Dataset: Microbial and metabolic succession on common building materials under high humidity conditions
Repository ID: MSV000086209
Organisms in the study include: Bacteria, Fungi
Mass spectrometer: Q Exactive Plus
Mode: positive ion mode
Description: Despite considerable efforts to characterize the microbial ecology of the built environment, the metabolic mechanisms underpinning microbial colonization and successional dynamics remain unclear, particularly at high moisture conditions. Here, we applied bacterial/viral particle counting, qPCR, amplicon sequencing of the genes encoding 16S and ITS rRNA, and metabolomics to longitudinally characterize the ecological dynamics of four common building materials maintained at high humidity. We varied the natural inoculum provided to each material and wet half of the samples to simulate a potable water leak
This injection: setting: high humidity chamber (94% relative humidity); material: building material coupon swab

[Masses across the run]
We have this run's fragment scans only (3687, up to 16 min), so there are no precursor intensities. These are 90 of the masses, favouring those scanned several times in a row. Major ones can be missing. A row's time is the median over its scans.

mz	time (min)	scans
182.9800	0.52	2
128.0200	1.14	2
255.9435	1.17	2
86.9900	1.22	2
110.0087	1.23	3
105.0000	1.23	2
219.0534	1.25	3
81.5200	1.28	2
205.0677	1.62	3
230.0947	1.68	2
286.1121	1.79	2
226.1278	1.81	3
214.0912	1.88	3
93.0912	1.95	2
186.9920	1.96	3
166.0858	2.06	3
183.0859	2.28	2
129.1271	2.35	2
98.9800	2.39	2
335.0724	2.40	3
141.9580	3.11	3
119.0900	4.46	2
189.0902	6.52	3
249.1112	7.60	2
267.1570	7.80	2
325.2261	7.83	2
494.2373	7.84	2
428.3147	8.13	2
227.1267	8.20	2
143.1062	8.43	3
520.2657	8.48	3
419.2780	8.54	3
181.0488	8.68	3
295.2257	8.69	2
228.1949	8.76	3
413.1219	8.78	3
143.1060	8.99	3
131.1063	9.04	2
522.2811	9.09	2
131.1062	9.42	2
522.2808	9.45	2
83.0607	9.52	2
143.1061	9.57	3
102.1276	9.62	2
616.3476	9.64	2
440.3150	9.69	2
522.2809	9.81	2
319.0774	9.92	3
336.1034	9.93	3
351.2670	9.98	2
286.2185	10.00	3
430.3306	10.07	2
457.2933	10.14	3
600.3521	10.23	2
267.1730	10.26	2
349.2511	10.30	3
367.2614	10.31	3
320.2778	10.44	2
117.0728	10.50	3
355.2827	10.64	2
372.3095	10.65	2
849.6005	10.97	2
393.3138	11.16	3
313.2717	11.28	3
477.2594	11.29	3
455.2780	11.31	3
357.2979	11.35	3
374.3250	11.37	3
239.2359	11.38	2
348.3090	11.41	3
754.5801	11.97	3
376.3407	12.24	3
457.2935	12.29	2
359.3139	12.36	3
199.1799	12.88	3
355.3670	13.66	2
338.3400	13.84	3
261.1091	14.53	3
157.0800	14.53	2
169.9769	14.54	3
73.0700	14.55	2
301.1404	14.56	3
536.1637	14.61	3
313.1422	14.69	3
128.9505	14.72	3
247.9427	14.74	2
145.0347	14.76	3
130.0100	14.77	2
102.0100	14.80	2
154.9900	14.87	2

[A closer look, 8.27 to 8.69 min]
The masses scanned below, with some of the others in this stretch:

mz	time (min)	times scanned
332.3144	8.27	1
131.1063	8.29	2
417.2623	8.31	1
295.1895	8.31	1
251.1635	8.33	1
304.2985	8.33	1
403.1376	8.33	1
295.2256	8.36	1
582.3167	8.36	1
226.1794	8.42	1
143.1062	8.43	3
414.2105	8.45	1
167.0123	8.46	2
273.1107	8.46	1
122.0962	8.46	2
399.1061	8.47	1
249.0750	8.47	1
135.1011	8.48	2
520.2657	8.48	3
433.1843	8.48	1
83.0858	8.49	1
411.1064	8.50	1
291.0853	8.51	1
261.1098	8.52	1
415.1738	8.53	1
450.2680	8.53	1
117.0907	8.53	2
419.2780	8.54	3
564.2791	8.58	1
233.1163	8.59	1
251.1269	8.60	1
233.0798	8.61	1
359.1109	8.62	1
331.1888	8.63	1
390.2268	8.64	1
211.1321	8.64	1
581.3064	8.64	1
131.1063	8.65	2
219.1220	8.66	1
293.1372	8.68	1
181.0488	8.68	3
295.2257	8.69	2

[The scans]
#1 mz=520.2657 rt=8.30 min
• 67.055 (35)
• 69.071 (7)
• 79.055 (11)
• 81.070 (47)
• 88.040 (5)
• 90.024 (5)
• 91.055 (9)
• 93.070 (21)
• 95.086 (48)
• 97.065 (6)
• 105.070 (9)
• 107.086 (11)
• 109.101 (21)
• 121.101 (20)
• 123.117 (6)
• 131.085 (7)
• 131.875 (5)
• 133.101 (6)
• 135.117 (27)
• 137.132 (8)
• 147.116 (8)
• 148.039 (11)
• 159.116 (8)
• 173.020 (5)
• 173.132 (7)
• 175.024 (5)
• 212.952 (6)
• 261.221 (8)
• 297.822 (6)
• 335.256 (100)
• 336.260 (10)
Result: Ion C24H43NO9P+, likely [M+H]+ of C24H42NO9P; structure open.

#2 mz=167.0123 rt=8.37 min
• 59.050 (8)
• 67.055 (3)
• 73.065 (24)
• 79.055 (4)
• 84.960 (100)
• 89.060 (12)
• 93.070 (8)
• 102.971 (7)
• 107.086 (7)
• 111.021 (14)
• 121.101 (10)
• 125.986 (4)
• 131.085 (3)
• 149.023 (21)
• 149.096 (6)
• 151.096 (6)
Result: Low-mass fragments fit 59.050 C3H7O+.

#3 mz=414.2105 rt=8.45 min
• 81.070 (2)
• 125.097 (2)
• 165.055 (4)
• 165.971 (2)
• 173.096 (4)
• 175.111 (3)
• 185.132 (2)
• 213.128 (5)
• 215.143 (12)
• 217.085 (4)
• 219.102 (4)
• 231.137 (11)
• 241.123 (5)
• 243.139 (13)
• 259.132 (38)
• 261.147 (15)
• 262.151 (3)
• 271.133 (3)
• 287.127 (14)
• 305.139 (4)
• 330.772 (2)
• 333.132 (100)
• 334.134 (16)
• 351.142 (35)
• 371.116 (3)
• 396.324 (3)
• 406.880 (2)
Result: Peaks explained: 351.142 C18H23O7+, 333.132 C18H21O6+, 261.147 C16H21O3+. Ion C20H32NO8+, likely [M+NH4]+ of C20H28O8; structure open.

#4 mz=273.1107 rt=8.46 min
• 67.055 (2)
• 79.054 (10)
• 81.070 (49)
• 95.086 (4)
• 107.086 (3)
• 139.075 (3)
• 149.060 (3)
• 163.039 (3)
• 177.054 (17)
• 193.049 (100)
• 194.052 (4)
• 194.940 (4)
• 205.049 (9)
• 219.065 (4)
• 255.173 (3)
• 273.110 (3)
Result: Assigned product ions: 193.049 C10H9O4+, 81.070 C6H9+. Ion formula C16H17O4+; adduct and structure open.

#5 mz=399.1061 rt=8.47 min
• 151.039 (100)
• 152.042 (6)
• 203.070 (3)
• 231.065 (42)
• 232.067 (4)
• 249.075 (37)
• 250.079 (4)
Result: [M+H]+ of C21H18O8; a weak lead is Mitorubrinol, Cc1cc(O)cc(O)c1C(=O)OC1(C)C(=O)C=C2C=C(C=CCO)OC=C2C1=O or something close to it.
Ranked candidates: Mitorubrinol, Cc1cc(O)cc(O)c1C(=O)OC1(C)C(=O)C=C2C=C(C=CCO)OC=C2C1=O as [M+H]+, p=0.40 | Montagnuphilone A, Cc1cc(O)cc(O)c1C(=O)OC1CC2=C(COC(C=CC(=O)O)=C2)C(=O)C1(C)O as [M+H-H2O]+, p=0.04 | none of these, p=0.56

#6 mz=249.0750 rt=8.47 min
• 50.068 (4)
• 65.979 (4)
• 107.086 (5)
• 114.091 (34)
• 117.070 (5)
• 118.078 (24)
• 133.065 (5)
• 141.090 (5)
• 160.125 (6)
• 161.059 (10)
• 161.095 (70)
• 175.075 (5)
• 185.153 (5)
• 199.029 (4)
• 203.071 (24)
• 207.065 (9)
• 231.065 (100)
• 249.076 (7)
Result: Assigned ions: 231.065 C13H11O4+, 203.071 C12H11O3+, 161.095 C11H13O+. Ion C13H13O5+, likely [M+H]+ of C13H12O5; structure open.

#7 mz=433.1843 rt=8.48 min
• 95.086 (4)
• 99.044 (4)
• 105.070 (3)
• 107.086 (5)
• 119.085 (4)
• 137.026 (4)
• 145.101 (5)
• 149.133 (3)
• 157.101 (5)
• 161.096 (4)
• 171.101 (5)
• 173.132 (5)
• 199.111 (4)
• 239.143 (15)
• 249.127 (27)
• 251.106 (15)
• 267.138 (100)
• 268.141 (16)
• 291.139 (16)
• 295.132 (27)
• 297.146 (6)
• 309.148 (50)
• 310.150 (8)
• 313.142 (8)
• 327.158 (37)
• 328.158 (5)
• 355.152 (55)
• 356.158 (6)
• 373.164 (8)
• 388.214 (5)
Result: Ion C23H29O8+, likely [M+H]+ of C23H28O8; structure open.
Ranked candidates for C23H28O8 [M+H]+: Salvinorin A, COC(=O)C1CC(OC(C)=O)C(=O)C2C1(C)CCC1C(=O)OC(c3ccoc3)CC12C, p=0.48 | COC(=O)C1c2ccoc2CC2C1C(OC(C)=O)C1OC3CC(C)(C)C1(O3)C2(C)C=O, p=0.05 | none of these, p=0.47

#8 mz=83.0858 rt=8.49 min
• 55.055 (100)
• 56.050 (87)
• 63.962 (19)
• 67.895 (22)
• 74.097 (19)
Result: Ion formula C6H11+; adduct and structure open. This scan alone may not settle the call.

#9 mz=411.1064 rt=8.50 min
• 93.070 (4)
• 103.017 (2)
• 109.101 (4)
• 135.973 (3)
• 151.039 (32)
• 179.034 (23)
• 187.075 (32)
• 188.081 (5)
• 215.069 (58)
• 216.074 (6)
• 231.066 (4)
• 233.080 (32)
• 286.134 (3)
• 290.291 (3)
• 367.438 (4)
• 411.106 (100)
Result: Fragments: 233.080 C13H13O4+, 215.069 C13H11O3+, 151.039 C8H7O3+. Ion formula C22H19O8+; adduct and structure open.

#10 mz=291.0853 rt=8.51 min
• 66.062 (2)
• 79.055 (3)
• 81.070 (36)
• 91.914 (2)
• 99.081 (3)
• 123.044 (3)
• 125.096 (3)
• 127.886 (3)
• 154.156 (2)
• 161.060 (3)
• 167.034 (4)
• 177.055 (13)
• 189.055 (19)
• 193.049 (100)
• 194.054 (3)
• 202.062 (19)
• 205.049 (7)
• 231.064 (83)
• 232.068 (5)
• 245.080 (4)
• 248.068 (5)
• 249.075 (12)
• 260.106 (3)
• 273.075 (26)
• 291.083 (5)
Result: Assigned product ions: 231.064 C13H11O4+, 193.049 C10H9O4+. Ion C15H15O6+, likely [M+H]+ of C15H14O6; structure open.

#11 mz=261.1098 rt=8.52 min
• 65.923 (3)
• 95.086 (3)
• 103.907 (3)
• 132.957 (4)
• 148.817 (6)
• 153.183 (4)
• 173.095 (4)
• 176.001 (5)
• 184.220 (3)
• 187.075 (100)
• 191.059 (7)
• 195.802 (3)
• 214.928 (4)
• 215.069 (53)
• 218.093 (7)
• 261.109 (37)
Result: Tentative composition C15H17O4+. This scan alone may not settle the call.

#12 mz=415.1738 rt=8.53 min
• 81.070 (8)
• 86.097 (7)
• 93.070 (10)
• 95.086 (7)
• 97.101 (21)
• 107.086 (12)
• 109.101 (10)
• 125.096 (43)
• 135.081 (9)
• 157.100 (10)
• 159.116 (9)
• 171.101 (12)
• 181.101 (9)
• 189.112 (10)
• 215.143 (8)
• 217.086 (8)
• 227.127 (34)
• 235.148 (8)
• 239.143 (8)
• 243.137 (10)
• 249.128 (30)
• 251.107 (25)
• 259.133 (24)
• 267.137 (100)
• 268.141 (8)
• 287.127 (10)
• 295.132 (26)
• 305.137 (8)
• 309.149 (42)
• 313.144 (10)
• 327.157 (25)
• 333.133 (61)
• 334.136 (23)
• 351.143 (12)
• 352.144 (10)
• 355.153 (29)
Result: Ion C23H27O7+, likely [M+H]+ of C23H26O7; structure open.

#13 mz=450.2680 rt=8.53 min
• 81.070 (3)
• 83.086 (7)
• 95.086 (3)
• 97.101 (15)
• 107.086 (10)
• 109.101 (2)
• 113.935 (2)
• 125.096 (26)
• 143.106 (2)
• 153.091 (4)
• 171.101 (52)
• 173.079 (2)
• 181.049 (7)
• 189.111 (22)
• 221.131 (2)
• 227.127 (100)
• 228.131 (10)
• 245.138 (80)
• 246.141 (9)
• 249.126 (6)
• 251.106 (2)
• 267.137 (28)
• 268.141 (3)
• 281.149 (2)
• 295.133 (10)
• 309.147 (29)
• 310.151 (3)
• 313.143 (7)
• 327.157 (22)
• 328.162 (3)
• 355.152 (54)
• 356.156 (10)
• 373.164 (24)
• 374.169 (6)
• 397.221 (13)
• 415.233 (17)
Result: Fragment formulas: 245.138 C12H21O5+, 227.127 C12H19O4+, 171.101 C9H15O3+. Tentative composition C21H40NO9+.

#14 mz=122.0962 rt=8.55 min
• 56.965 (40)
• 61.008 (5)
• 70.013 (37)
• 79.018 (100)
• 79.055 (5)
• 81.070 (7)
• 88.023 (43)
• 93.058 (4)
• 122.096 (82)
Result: Ion formula C8H12N+; adduct and structure open. This scan alone may not settle the call. Much of the strong signal is not assigned to this ion.

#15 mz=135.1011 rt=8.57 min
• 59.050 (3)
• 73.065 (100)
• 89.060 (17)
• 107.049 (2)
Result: Peaks explained: 89.060 C4H9O2+, 73.065 C4H9O+. [M+H]+ of C6H14O3, probably 2-(2-Ethoxyethoxy)ethanol, CCOCCOCCO.
Ranked candidates for C6H14O3 [M+H]+: 2-(2-Ethoxyethoxy)ethanol, CCOCCOCCO, p=0.80 | none of these, p=0.20

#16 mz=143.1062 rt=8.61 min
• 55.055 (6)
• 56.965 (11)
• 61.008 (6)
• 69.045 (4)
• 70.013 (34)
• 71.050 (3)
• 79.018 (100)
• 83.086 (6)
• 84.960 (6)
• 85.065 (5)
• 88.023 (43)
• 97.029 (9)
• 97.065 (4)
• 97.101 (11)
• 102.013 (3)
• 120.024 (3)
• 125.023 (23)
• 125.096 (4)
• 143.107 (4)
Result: Ion C8H15O2+, likely [M+H]+ of C8H14O2; structure open. Much of the strong signal is not assigned to this ion.

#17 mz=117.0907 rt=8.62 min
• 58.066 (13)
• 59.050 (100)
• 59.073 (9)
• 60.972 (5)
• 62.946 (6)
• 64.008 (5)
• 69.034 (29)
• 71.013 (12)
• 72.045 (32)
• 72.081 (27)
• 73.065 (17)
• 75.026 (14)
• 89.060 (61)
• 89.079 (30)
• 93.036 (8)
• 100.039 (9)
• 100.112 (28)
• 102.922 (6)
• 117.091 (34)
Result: Assigned product ions: 89.060 C4H9O2+, 73.065 C4H9O+, 69.034 C4H5O+, 59.050 C3H7O+. Tentative composition C6H13O2+.

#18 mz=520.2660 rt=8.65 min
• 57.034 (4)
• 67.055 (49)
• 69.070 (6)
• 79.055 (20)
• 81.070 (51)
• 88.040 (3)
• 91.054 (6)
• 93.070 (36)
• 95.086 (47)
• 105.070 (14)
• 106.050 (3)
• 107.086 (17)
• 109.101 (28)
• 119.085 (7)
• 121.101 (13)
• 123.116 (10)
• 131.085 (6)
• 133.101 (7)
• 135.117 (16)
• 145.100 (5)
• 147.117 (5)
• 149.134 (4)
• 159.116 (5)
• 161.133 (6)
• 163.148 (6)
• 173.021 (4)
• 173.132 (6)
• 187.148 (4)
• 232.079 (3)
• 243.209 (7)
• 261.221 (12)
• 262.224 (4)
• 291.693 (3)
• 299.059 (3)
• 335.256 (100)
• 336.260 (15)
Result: Assigned ions: 335.256 C21H35O3+, 95.086 C7H11+, 81.070 C6H9+, 67.055 C5H7+. Ion formula C24H43NO9P+; adduct and structure open. Class: Glycerophospholipids.

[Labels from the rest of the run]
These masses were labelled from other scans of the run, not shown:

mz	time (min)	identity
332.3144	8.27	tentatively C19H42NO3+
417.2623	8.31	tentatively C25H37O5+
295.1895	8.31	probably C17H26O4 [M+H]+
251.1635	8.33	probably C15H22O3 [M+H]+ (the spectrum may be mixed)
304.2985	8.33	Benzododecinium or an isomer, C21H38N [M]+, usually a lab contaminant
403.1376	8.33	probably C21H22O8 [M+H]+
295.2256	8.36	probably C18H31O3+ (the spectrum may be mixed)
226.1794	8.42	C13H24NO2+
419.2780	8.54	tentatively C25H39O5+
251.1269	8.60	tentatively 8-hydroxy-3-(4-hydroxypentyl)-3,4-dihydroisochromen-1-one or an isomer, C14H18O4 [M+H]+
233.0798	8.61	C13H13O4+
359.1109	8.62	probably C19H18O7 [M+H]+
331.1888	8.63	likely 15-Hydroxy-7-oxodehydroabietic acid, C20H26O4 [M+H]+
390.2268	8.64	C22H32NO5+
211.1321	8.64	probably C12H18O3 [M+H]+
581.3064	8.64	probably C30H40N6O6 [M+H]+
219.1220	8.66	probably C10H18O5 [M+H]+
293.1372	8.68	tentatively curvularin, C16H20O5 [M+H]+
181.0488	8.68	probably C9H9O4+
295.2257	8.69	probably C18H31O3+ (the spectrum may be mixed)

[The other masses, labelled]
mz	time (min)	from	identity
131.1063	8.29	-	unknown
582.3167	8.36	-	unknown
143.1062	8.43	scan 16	probably C8H14O2 [M+H]+ (the spectrum may be mixed)
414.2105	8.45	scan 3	probably C20H28O8 [M+NH4]+
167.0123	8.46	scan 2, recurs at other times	unknown (perhaps background, or a peak's tail)
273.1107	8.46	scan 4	C16H17O4+
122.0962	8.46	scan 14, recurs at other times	probably C8H12N+ (the spectrum may be mixed) (perhaps background, or a peak's tail)
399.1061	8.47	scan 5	tentatively Mitorubrinol or an isomer, C21H18O8 [M+H]+
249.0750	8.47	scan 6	probably C13H12O5 [M+H]+
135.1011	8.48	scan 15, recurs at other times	likely 2-(2-Ethoxyethoxy)ethanol, C6H14O3 [M+H]+, usually a lab contaminant (perhaps background, or a peak's tail)
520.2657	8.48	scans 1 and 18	probably C24H42NO9P [M+H]+
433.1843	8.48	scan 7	probably C23H28O8 [M+H]+
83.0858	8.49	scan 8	probably C6H11+
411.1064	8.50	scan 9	C22H19O8+
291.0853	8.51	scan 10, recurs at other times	probably C15H14O6 [M+H]+ (perhaps background, or a peak's tail)
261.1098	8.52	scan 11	tentatively C15H17O4+
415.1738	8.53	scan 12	probably C23H26O7 [M+H]+
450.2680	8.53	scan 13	tentatively C21H40NO9+
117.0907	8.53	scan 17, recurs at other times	tentatively C6H13O2+ (perhaps background, or a peak's tail)
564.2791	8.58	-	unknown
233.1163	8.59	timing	probably [M+H-H2O]+ of the molecule that gives 251.1269 (C14H18O4)
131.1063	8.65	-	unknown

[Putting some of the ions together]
- At 8.60 min, 2 masses probably come from one molecule, tentatively 8-hydroxy-3-(4-hydroxypentyl)-3,4-dihydroisochromen-1-one or an isomer (C14H18O4): 251.1269 [M+H]+ and 233.1163 [M+H-H2O]+.